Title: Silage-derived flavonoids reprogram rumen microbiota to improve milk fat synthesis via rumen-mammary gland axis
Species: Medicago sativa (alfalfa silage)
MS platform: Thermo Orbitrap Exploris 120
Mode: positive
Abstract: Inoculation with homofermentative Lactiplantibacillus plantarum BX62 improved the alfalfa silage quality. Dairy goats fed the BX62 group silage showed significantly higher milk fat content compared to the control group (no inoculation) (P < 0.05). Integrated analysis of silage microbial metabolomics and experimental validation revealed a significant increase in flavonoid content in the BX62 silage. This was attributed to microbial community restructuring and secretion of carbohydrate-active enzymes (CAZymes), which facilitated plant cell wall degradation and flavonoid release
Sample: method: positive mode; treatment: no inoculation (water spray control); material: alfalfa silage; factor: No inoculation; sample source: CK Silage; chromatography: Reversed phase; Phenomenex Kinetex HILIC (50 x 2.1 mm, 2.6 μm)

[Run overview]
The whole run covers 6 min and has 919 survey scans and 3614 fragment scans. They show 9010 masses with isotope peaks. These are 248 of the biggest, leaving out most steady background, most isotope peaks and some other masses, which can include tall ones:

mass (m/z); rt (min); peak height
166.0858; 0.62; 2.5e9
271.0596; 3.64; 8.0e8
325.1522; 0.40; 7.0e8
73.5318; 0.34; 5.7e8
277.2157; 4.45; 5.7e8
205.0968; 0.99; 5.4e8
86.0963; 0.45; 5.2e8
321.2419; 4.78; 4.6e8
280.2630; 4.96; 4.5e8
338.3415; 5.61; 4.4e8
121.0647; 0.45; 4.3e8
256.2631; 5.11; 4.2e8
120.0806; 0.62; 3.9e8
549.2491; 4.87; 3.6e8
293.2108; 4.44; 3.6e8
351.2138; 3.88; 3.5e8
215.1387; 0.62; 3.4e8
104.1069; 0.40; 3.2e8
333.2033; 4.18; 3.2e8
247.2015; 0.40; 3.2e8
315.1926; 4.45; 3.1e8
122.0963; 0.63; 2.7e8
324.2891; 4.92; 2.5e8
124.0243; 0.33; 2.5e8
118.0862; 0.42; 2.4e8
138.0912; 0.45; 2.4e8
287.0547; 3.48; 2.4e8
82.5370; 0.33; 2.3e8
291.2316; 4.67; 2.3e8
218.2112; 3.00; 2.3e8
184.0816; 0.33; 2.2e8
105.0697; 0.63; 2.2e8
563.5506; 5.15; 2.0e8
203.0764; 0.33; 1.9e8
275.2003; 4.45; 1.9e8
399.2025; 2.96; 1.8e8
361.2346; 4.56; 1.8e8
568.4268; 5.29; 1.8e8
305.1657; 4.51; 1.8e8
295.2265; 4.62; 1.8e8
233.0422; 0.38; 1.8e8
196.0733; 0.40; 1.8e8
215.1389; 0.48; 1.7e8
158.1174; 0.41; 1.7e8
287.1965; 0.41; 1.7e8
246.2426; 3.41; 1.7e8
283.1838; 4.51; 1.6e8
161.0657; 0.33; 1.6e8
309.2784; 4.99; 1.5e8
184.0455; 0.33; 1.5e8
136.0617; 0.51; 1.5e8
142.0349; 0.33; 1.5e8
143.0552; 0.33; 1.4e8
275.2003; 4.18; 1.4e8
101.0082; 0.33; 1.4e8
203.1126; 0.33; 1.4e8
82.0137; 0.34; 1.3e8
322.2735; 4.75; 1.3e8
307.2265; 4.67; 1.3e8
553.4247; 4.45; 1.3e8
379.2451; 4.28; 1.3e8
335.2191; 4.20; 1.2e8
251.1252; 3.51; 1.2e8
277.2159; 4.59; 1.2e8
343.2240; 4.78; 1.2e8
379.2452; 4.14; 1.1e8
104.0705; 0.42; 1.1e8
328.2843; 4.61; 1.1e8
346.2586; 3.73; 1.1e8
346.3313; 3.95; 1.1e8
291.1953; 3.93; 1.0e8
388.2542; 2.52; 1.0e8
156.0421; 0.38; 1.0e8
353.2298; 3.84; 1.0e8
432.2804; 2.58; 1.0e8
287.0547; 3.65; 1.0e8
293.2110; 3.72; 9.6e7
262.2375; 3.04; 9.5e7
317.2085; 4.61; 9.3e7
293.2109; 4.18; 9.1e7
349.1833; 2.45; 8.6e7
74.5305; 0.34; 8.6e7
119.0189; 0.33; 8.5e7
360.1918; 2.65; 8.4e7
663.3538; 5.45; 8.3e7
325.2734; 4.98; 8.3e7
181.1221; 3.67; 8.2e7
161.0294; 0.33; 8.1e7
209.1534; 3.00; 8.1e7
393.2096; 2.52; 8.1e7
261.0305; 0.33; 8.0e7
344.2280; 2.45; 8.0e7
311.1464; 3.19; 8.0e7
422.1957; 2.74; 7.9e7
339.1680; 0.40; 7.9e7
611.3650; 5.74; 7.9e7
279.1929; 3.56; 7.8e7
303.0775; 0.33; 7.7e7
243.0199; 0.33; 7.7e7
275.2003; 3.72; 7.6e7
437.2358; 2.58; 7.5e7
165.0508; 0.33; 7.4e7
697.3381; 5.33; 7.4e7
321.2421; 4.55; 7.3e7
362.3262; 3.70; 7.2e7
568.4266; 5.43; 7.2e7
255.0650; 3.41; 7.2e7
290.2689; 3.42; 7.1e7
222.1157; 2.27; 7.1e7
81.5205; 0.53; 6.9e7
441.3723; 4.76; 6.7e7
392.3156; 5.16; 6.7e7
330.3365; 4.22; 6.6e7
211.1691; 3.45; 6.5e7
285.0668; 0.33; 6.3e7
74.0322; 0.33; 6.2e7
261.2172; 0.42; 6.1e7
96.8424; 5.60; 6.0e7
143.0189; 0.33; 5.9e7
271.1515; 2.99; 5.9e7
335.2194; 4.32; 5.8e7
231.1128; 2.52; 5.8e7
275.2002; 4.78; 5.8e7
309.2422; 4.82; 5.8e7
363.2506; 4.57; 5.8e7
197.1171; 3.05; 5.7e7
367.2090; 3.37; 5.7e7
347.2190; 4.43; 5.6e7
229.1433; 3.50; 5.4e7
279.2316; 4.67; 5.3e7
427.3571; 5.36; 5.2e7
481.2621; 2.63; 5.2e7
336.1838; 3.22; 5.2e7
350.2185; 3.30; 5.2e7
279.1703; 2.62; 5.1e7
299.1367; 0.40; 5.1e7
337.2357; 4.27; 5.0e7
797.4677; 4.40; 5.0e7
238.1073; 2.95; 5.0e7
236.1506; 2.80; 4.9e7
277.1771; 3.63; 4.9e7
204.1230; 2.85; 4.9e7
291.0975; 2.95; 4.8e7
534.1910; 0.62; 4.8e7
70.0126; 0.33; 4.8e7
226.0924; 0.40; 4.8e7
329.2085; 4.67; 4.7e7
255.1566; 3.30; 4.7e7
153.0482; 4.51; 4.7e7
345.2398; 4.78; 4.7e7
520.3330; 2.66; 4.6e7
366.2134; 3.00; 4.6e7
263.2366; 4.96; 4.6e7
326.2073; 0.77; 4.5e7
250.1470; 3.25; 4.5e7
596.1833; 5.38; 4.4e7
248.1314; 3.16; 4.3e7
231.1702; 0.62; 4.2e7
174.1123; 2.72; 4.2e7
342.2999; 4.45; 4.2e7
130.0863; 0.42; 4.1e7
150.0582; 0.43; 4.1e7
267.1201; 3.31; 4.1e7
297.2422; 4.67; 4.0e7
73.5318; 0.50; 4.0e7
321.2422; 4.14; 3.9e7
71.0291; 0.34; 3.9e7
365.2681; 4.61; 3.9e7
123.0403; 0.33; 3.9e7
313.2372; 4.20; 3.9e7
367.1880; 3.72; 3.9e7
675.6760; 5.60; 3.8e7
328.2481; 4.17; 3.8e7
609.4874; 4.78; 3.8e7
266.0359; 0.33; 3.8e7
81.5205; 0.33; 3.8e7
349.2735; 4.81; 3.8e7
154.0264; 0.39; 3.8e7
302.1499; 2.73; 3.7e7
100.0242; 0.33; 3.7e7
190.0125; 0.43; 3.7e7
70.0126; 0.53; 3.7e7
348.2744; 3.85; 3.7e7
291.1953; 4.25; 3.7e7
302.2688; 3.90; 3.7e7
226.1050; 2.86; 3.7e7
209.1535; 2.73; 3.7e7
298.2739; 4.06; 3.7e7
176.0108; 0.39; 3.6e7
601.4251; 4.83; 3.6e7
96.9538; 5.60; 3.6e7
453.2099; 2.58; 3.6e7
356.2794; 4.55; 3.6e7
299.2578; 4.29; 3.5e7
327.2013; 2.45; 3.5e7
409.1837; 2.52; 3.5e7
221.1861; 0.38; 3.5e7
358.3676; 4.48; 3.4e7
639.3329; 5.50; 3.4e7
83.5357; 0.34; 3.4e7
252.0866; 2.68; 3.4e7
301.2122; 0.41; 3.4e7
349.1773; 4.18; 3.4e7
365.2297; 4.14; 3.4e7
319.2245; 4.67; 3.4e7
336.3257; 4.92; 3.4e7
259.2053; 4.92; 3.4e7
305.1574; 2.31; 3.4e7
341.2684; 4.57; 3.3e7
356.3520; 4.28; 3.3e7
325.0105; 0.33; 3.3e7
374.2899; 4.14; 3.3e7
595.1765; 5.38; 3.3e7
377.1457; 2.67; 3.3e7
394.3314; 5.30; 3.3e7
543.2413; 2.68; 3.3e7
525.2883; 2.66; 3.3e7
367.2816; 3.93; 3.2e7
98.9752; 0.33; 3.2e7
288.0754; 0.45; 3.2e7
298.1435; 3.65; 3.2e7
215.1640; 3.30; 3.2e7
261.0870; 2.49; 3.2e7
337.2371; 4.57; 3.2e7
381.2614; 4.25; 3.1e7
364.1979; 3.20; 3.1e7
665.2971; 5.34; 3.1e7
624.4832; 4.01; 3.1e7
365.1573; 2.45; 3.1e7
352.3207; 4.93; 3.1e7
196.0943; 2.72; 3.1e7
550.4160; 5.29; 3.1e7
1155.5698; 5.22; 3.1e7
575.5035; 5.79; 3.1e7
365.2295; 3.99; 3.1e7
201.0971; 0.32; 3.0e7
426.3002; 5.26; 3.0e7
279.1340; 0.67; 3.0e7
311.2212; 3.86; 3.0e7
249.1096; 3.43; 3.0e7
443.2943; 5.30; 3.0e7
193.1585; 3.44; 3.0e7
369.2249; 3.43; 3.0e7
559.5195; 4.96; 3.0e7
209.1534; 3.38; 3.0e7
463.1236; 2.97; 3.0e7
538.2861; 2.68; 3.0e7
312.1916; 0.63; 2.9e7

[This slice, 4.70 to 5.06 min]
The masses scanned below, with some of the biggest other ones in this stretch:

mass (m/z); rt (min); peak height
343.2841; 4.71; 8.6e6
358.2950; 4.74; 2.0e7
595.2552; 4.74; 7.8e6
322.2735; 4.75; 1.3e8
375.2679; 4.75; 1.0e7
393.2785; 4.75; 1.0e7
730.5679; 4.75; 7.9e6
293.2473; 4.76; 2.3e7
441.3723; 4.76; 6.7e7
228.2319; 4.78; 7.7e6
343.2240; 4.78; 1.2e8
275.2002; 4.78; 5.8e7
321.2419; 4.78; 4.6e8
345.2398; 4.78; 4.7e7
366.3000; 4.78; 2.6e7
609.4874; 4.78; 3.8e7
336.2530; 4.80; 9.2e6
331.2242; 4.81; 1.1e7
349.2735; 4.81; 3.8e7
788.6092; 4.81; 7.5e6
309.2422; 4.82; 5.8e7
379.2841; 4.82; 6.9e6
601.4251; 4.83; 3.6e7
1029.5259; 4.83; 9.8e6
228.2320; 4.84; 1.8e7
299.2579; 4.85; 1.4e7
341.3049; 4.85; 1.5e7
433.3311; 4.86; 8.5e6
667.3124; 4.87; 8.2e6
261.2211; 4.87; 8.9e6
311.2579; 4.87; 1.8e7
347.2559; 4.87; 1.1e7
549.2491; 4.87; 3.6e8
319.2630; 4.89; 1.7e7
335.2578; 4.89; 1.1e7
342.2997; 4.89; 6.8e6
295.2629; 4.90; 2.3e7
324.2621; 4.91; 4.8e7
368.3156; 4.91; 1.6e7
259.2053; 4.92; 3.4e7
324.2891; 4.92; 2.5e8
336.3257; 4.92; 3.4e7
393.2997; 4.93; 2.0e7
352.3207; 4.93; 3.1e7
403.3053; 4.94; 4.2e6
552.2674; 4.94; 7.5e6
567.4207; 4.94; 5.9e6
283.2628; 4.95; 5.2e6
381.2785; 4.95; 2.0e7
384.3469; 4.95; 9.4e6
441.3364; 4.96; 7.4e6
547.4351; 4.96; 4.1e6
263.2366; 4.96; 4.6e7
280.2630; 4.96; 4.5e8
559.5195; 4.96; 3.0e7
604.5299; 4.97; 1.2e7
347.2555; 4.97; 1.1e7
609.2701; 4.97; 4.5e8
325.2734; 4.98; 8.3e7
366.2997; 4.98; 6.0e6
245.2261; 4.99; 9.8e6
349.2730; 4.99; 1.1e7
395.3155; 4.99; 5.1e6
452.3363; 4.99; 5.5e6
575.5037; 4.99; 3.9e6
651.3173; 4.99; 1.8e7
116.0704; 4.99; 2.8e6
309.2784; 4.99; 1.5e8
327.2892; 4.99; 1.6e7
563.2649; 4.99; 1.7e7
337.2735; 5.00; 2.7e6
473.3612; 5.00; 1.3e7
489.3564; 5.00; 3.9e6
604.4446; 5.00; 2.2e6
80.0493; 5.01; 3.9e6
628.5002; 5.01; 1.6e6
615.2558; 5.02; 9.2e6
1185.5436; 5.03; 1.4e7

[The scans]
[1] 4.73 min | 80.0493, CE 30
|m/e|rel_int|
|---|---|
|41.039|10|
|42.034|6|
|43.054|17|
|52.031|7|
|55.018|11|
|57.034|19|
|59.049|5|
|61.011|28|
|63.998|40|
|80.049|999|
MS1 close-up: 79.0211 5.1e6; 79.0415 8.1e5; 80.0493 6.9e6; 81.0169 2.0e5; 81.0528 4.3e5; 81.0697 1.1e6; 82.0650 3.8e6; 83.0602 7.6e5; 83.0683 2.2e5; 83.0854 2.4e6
Peaks explained: 42.034 C2H4N+, 41.039 C3H5+. Ion formula probably C5H6N+.

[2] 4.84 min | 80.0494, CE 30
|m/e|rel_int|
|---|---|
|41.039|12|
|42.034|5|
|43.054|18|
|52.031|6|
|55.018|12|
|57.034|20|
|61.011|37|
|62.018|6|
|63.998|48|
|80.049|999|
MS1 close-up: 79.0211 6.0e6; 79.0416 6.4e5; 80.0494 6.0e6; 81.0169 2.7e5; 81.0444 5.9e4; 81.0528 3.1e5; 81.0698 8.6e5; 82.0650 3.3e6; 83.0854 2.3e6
Assigned product ions: 42.034 C2H4N+, 41.039 C3H5+. Ion formula probably C5H6N+.

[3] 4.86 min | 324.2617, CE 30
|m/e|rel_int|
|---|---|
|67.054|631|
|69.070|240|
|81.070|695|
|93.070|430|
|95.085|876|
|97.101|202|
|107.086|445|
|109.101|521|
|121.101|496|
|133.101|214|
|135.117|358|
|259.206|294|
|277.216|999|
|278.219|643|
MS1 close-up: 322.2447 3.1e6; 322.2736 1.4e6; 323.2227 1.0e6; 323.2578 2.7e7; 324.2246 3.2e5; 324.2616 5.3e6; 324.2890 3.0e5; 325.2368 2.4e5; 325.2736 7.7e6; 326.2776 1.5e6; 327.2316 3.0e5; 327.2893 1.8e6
Mass differences fit C2H6O to 278.219. By mass alone: 121.101 C9H13+, 109.101 C8H13+, 95.085 C7H11+, 81.070 C6H9+, 67.054 C5H7+.

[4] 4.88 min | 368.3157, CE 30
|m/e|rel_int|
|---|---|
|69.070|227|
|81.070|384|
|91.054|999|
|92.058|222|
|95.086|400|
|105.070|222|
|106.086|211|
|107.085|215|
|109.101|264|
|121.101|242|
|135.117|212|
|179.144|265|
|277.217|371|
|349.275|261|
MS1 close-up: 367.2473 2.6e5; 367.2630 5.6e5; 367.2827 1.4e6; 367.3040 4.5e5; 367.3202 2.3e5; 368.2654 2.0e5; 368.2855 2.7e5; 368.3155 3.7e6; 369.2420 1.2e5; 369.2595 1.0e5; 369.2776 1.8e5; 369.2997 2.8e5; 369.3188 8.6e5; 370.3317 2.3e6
Assigned ions: 179.144 C12H19O+, 95.086 C7H11+, 91.054 C7H7+, 81.070 C6H9+. Ion formula C22H42NO3+; adduct and structure open.

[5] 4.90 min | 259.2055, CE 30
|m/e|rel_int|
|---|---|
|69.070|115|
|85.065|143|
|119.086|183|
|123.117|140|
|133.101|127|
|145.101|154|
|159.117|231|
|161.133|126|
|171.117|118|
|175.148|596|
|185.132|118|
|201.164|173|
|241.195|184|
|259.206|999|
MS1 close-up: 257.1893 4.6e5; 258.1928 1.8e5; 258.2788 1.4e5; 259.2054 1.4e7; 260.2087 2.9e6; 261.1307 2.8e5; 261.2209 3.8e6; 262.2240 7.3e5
Ion formula C18H27O+; adduct and structure open.

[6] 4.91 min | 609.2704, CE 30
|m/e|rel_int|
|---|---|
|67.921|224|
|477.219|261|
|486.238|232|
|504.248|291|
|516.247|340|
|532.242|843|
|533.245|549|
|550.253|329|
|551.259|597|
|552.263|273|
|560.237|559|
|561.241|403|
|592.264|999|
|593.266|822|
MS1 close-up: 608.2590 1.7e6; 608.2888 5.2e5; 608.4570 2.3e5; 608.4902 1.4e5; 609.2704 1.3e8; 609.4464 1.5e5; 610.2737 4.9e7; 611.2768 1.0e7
Peaks explained: 533.245 C34H33N2O4+, 504.248 C29H34N3O5+, 486.238 C29H32N3O4+. Ion formula probably C35H37N4O6+.

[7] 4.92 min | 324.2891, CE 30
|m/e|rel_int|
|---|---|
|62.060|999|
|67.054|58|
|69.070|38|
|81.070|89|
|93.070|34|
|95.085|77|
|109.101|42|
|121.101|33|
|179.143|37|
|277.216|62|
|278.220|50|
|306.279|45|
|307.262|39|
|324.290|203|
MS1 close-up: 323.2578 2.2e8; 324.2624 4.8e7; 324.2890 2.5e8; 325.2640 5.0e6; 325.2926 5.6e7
Assigned ions: 95.085 C7H11+, 81.070 C6H9+, 62.060 C2H8NO+. Ion formula C20H38NO2+; adduct and structure open.

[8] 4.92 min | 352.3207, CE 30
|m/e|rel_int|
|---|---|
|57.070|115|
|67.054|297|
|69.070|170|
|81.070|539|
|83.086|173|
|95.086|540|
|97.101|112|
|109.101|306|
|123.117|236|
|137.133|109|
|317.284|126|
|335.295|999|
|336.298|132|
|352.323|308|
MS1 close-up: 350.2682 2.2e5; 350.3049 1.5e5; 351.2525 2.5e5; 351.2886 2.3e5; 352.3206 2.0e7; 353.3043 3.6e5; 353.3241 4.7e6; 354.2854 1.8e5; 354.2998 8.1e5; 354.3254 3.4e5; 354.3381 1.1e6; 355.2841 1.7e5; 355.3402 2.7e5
Peaks explained: 335.295 C22H39O2+, 95.086 C7H11+, 81.070 C6H9+. Ion formula C22H42NO2+; adduct and structure open. Class: Fatty Acyls. Possibly formed in the source.

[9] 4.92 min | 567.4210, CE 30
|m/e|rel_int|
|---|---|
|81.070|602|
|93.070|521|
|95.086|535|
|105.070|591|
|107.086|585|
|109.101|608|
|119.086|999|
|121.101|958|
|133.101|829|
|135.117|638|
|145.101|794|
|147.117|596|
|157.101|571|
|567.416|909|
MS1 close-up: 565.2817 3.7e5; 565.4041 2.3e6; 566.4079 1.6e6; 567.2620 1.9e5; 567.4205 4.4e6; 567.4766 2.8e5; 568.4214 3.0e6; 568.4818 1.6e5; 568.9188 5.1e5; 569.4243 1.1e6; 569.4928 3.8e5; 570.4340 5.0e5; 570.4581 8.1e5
Fragment formulas: 121.101 C9H13+, 119.086 C9H11+. C40H54O2, [M+H]+: Diatoxanthin or an isomer (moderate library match). CC(C#CC1=C(C)CC(O)CC1(C)C)=CC=CC(C)=CC=CC=C(C)C=CC=C(C)C=CC1=C(C)CC(O)CC1(C)C. (Lipids and lipid-like molecules / Prenol lipids)

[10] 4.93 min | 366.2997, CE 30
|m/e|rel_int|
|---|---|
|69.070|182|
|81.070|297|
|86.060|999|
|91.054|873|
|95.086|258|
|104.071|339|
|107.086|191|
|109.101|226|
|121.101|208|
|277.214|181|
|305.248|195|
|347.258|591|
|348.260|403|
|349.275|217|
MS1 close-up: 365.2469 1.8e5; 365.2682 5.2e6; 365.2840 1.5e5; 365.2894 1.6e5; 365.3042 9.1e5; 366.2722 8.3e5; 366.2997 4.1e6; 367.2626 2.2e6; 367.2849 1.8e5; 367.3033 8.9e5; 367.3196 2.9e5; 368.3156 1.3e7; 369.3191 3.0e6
Fragment formulas: 109.101 C8H13+, 95.086 C7H11+, 91.054 C7H7+, 81.070 C6H9+. Ion formula C22H40NO3+; adduct and structure open.

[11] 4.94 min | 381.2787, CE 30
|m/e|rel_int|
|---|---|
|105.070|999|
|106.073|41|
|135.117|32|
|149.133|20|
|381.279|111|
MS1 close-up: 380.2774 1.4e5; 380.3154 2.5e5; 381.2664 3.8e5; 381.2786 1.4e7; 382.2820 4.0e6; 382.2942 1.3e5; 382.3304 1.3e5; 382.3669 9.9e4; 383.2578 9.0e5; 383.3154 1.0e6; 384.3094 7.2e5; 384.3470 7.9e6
Ion formula probably C26H37O2+.

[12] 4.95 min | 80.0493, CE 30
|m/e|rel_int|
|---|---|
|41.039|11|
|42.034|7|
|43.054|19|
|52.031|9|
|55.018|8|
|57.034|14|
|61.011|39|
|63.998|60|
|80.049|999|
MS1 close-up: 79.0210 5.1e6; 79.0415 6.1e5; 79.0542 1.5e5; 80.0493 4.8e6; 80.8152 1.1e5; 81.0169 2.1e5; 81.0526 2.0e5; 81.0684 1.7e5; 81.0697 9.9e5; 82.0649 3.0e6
Peaks explained: 42.034 C2H4N+, 41.039 C3H5+. Ion formula probably C5H6N+.

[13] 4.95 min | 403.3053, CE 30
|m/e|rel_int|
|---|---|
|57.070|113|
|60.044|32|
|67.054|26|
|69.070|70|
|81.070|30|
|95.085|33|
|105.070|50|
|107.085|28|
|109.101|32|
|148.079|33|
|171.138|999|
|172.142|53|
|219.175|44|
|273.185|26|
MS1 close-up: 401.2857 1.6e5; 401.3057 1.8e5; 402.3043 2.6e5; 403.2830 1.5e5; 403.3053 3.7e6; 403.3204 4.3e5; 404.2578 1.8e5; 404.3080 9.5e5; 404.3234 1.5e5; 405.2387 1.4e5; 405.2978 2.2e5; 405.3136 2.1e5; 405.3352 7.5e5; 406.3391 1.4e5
Peaks explained: 171.138 C10H19O2+, 57.070 C4H9+. C22H43O6+; most likely C22H42O6 as [M+H]+. No structure assigned.
Candidates for C22H42O6 [M+H]+, with the chance of each: Triethylene glycol bis(2-ethylhexanoate), CCCCC(CC)C(=O)OCCOCCOCCOC(=O)C(CC)CCCC, p=0.24; Span 40, CCCCCCCCCCCCCCCC(=O)OCC(O)C1OCC(O)C1O, p=0.08; CCCCC(CC)C(=O)OC(C)OCCOC(C)OC(=O)C(CC)CCCC, p=0.04; none of these, p=0.64

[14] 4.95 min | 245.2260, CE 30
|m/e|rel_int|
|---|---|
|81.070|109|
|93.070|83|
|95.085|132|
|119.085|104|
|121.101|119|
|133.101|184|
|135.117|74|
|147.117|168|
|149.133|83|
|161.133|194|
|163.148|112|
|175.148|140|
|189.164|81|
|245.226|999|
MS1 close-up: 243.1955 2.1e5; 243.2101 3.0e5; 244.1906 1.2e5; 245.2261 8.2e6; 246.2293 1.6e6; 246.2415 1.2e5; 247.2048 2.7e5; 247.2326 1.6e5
Peaks explained: 161.133 C12H17+, 147.117 C11H15+, 133.101 C10H13+. Ion formula C18H29+; adduct and structure open.

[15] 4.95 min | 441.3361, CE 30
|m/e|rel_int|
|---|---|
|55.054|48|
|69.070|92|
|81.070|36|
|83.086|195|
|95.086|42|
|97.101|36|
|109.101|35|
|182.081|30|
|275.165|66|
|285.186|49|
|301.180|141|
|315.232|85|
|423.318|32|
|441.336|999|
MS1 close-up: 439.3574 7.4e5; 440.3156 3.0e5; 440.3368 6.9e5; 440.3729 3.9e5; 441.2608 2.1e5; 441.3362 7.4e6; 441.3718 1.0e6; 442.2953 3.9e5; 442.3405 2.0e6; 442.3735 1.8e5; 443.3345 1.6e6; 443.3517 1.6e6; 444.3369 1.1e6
Assigned ions: 301.180 C19H25O3+, 83.086 C6H11+. Ion formula C29H45O3+; adduct and structure open. Class: Steroids and steroid derivatives.

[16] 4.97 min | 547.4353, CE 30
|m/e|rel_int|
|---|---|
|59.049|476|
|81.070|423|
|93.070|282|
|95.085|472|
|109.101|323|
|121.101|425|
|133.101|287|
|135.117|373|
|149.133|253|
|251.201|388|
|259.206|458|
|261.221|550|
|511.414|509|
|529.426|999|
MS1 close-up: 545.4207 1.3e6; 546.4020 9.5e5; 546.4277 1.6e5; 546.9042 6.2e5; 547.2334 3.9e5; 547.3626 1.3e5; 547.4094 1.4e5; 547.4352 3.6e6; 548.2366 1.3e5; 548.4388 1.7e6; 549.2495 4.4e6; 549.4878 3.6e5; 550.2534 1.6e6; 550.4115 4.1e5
Peaks explained: 529.426 C34H57O4+, 511.414 C34H55O3+, 261.221 C18H29O+. Ion formula C34H59O5+; adduct and structure open.

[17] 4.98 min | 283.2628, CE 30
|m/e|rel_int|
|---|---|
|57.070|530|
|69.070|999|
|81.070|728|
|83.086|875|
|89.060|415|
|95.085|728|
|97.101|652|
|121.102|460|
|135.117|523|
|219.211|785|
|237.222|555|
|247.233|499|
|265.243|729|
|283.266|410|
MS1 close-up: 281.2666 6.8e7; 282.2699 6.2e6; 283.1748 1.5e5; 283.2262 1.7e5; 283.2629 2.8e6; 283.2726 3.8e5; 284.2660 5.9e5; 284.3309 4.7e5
Fragment formulas: 83.086 C6H11+, 69.070 C5H9+. Ion formula C18H35O2+; adduct and structure open. Class: Fatty Acyls.

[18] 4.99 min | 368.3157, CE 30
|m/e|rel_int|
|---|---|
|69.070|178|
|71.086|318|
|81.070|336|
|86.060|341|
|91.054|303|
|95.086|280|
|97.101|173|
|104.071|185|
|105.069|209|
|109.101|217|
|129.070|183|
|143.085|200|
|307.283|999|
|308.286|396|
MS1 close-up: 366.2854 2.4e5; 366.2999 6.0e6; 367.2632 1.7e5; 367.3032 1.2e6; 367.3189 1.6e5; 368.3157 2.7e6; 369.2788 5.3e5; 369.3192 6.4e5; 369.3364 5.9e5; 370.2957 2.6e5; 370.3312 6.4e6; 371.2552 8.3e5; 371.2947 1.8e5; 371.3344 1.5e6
Ion formula C22H42NO3+; adduct and structure open. This scan alone may not settle the call.

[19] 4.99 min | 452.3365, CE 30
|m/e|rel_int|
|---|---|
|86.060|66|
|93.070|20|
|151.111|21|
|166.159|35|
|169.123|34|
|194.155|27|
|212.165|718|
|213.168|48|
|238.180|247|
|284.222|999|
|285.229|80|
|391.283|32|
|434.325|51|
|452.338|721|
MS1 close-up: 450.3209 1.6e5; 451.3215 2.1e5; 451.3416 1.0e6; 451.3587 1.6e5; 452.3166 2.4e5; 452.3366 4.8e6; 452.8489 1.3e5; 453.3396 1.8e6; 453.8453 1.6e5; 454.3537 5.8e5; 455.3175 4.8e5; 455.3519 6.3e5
Assigned ions: 284.222 C16H30NO3+, 238.180 C14H24NO2+, 212.165 C12H22NO2+, 86.060 C4H8NO+. Ion formula probably C26H46NO5+.

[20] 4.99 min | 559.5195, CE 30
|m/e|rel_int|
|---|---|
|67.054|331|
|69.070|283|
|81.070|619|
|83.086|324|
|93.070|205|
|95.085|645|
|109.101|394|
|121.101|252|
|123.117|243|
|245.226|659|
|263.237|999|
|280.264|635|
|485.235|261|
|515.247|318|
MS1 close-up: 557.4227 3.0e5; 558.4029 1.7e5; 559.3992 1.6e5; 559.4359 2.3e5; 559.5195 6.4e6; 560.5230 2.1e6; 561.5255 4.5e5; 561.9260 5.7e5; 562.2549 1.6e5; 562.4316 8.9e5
Assigned ions: 280.264 C18H34NO+, 263.237 C18H31O+, 245.226 C18H29+, 95.085 C7H11+. Ion formula C36H67N2O2+; adduct and structure open. Class: Fatty Acyls.

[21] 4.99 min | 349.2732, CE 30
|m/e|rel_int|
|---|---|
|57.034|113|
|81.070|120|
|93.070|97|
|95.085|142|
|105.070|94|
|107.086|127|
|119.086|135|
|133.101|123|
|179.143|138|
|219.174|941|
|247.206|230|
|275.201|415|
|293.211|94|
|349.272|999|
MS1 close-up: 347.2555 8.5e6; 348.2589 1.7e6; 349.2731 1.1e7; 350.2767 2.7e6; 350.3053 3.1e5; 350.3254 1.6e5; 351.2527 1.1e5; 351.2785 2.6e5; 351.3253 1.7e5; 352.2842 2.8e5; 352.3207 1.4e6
Assigned product ions: 275.201 C18H27O2+, 247.206 C17H27O+, 219.174 C15H23O+. Ion formula probably C22H37O3+.

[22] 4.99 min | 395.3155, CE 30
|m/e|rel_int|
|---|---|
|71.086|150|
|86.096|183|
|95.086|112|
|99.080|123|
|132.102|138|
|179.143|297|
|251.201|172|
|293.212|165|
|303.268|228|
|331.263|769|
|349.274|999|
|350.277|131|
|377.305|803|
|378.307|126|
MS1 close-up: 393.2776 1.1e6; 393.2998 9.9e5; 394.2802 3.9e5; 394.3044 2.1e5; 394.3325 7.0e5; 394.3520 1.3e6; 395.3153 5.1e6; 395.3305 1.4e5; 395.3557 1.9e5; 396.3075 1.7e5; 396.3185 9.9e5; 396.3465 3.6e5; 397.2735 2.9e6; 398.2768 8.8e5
Assigned ions: 377.305 C24H41O3+, 349.274 C22H37O3+, 331.263 C22H35O2+, 303.268 C21H35O+, 251.201 C16H27O2+, 179.143 C12H19O+. The ion is best explained as C24H43O4+.

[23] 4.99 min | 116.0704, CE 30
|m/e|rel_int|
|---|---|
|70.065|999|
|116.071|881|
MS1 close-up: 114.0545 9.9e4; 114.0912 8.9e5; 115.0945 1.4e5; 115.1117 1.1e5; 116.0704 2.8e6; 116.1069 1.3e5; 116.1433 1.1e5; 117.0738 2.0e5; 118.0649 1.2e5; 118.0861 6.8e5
C5H10NO2+; most likely C5H9NO2 as [M+H]+. No structure assigned. Class: Carboxylic acids and derivatives.
Candidates for C5H9NO2 [M+H]+, with the chance of each: Proline, O=C(O)C1CCCN1, p=0.34; 2-amino-3-methylbut-3-enoic acid, C=C(C)C(N)C(=O)O, p=0.03; none of these, p=0.63

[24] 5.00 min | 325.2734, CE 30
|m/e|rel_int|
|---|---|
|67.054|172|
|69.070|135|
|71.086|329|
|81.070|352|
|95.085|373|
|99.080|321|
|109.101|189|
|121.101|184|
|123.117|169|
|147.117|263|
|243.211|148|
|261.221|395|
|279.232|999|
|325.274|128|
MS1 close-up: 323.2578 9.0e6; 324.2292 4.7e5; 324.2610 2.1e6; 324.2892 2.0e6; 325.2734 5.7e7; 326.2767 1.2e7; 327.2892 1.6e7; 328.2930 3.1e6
Fragment formulas: 279.232 C18H31O2+, 261.221 C18H29O+, 99.080 C6H11O+, 95.085 C7H11+, 81.070 C6H9+, 71.086 C5H11+. Ion formula C20H37O3+; adduct and structure open.

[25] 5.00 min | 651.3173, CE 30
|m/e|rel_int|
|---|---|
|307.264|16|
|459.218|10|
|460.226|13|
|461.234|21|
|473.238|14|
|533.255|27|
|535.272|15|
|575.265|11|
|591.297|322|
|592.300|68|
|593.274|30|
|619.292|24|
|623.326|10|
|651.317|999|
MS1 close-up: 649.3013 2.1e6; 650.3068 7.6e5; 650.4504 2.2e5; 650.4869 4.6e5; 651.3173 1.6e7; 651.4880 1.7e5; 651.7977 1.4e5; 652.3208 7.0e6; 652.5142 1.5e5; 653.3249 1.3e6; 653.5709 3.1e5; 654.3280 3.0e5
Assigned ions: 593.274 C35H37N4O5+, 591.297 C36H39N4O4+. C38H43N4O6+; most likely C38H42N4O6 as [M+H]+. No structure assigned. Class: Tetrapyrroles and derivatives.
Candidates for C38H42N4O6 [M+H]+, with the chance of each: C=CCOC(=O)CCC1C(C)C2=Cc3[nH]c(c(C=C)c3C)C=c3[nH]c(c(CC)c3=CO)C=c3[nH]c4c(c3C)C(=O)C(C(=O)OC)C=4C1N2, p=0.09; C=CCOC(=O)CCC1C2=C3c4[nH]c(c(C)c4C4(O)OC34C(=O)OC)C=c3[nH]c(c(C)c3CC)=Cc3[nH]c(c(C)c3C=C)C=C(N2)C1C, p=0.04; none of these, p=0.87

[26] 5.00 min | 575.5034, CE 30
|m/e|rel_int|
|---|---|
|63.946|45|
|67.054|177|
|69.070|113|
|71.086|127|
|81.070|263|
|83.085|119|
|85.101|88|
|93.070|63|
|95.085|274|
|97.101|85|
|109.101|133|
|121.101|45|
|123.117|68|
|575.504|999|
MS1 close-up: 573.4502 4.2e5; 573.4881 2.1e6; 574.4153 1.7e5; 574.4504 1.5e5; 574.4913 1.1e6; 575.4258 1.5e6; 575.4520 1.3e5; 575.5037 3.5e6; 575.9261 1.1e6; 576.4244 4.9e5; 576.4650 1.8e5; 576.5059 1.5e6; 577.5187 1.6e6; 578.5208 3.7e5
Peaks explained: 109.101 C8H13+, 95.085 C7H11+, 83.085 C6H11+, 81.070 C6H9+, 71.086 C5H11+, 67.054 C5H7+. Ion formula C37H67O4+; adduct and structure open.

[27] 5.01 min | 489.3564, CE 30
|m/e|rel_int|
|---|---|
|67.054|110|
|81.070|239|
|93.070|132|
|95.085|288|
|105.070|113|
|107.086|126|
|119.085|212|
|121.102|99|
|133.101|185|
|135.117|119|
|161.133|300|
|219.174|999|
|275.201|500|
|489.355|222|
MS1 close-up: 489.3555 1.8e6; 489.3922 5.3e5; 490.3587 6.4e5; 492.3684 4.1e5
Assigned ions: 275.201 C18H27O2+, 219.174 C15H23O+, 161.133 C12H17+. Precursor ion composition C30H49O5+; no structure assigned.

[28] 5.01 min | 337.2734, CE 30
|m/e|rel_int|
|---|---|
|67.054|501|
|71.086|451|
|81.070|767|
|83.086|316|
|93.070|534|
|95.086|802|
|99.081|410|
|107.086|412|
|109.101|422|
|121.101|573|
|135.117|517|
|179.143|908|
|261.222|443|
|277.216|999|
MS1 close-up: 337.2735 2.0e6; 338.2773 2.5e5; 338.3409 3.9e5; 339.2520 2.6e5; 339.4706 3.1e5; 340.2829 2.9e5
Assigned ions: 277.216 C18H29O2+, 179.143 C12H19O+, 95.086 C7H11+, 81.070 C6H9+. Level 3: related to FA 18:3;O, with +C3H6 (+42.0470 Da). Likely C21H36O3, observed as [M+H]+. Suggests C3H6 more (longer chain). Treat the relationship as a lead only.

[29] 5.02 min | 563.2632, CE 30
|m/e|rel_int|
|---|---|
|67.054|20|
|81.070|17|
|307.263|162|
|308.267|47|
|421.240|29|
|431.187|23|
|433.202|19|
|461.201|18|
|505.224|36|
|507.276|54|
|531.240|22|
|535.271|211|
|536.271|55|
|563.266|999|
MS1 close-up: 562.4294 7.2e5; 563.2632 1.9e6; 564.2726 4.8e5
Fragment formulas: 535.271 C33H35N4O3+, 507.276 C32H35N4O2+. Ion formula probably C34H35N4O4+.

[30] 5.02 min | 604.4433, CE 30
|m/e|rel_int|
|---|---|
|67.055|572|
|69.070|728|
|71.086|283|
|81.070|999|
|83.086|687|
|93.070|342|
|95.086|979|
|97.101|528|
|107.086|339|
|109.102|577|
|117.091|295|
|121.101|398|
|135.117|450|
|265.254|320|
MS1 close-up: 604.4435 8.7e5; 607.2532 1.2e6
Fragment formulas: 95.086 C7H11+, 83.086 C6H11+, 81.070 C6H9+, 69.070 C5H9+. Ion formula probably C32H62NO9+.

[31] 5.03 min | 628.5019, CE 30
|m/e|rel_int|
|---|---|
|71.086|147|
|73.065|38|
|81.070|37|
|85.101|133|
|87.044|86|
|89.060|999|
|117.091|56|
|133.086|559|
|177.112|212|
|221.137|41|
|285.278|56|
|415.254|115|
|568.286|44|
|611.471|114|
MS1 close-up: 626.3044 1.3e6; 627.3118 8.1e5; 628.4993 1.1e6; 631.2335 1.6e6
Peaks explained: 415.254 C18H39O10+, 177.112 C8H17O4+, 133.086 C6H13O3+, 89.060 C4H9O2+, 85.101 C6H13+, 71.086 C5H11+. C32H70NO10+; most likely C32H66O10 as [M+NH4]+. No structure assigned. Class: Organooxygen compounds.
Candidates for C32H66O10 [M+NH4]+, with the chance of each: CCCCCCCCCCCCCCOCCOCCOCCOCCOCCOCCOCCOCCOCCO, p=0.50; none of these, p=0.50

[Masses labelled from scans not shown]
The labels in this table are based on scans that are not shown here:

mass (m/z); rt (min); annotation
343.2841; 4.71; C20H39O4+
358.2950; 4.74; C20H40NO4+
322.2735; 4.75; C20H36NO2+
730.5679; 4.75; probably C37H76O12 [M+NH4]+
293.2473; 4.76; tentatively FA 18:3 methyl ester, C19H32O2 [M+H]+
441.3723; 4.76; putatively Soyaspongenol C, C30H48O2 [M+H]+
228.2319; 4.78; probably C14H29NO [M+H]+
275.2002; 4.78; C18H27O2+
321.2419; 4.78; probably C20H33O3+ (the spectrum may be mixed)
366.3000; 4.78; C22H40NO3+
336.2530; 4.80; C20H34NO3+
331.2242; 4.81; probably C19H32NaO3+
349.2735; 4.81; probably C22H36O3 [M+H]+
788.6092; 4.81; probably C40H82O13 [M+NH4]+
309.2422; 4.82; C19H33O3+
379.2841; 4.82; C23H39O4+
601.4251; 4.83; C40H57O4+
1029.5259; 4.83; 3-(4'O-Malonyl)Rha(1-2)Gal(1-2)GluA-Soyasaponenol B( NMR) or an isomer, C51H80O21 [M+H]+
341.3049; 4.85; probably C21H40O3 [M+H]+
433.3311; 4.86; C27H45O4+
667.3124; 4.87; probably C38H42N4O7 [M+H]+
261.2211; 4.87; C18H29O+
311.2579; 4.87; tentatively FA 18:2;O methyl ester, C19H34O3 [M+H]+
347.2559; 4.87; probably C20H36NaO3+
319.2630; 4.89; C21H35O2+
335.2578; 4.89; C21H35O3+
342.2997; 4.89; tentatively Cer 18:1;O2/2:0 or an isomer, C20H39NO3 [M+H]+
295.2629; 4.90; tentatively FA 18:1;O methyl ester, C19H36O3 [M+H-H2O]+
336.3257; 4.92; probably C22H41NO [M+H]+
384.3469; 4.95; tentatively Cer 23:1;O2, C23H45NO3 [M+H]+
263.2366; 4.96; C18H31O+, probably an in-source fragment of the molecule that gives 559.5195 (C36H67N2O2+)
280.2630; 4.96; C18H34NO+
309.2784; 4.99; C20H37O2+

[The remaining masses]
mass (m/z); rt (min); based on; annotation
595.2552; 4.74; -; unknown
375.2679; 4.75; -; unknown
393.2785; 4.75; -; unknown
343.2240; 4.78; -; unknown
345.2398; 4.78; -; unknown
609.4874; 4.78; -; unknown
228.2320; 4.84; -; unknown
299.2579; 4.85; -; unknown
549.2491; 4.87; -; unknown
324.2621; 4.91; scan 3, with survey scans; probably an isotope peak of 323.2578
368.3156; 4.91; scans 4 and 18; C22H42NO3+
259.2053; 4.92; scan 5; C18H27O+
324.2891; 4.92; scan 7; C20H38NO2+
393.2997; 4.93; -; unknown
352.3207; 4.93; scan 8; C22H42NO2+
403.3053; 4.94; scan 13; probably C22H42O6 [M+H]+
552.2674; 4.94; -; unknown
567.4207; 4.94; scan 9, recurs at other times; tentatively Diatoxanthin or an isomer, C40H54O2 [M+H]+ (perhaps background, or a peak's tail)
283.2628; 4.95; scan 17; C18H35O2+
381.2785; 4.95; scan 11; tentatively C26H37O2+
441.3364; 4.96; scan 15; C29H45O3+
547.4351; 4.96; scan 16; C34H59O5+
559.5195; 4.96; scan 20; C36H67N2O2+
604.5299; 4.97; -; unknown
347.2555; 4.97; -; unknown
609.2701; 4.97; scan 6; tentatively C35H37N4O6+
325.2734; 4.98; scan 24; C20H37O3+
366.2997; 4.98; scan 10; C22H40NO3+
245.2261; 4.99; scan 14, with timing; C18H29+, probably an in-source fragment of the molecule that gives 559.5195 (C36H67N2O2+)
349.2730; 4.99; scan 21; tentatively C22H37O3+
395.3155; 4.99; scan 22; C24H43O4+
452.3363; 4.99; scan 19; tentatively C26H46NO5+
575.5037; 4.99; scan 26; C37H67O4+
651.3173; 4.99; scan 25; probably C38H42N4O6 [M+H]+
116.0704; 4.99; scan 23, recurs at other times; probably C5H9NO2 [M+H]+ (perhaps background, or a peak's tail)
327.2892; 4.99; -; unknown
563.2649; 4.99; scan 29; tentatively C34H35N4O4+
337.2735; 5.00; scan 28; probably C21H36O3 [M+H]+
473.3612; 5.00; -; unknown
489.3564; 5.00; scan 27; C30H49O5+
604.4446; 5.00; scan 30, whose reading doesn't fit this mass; unknown
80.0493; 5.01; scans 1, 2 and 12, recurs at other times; tentatively C5H6N+ (perhaps background, or a peak's tail)
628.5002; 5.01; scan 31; probably C32H66O10 [M+NH4]+
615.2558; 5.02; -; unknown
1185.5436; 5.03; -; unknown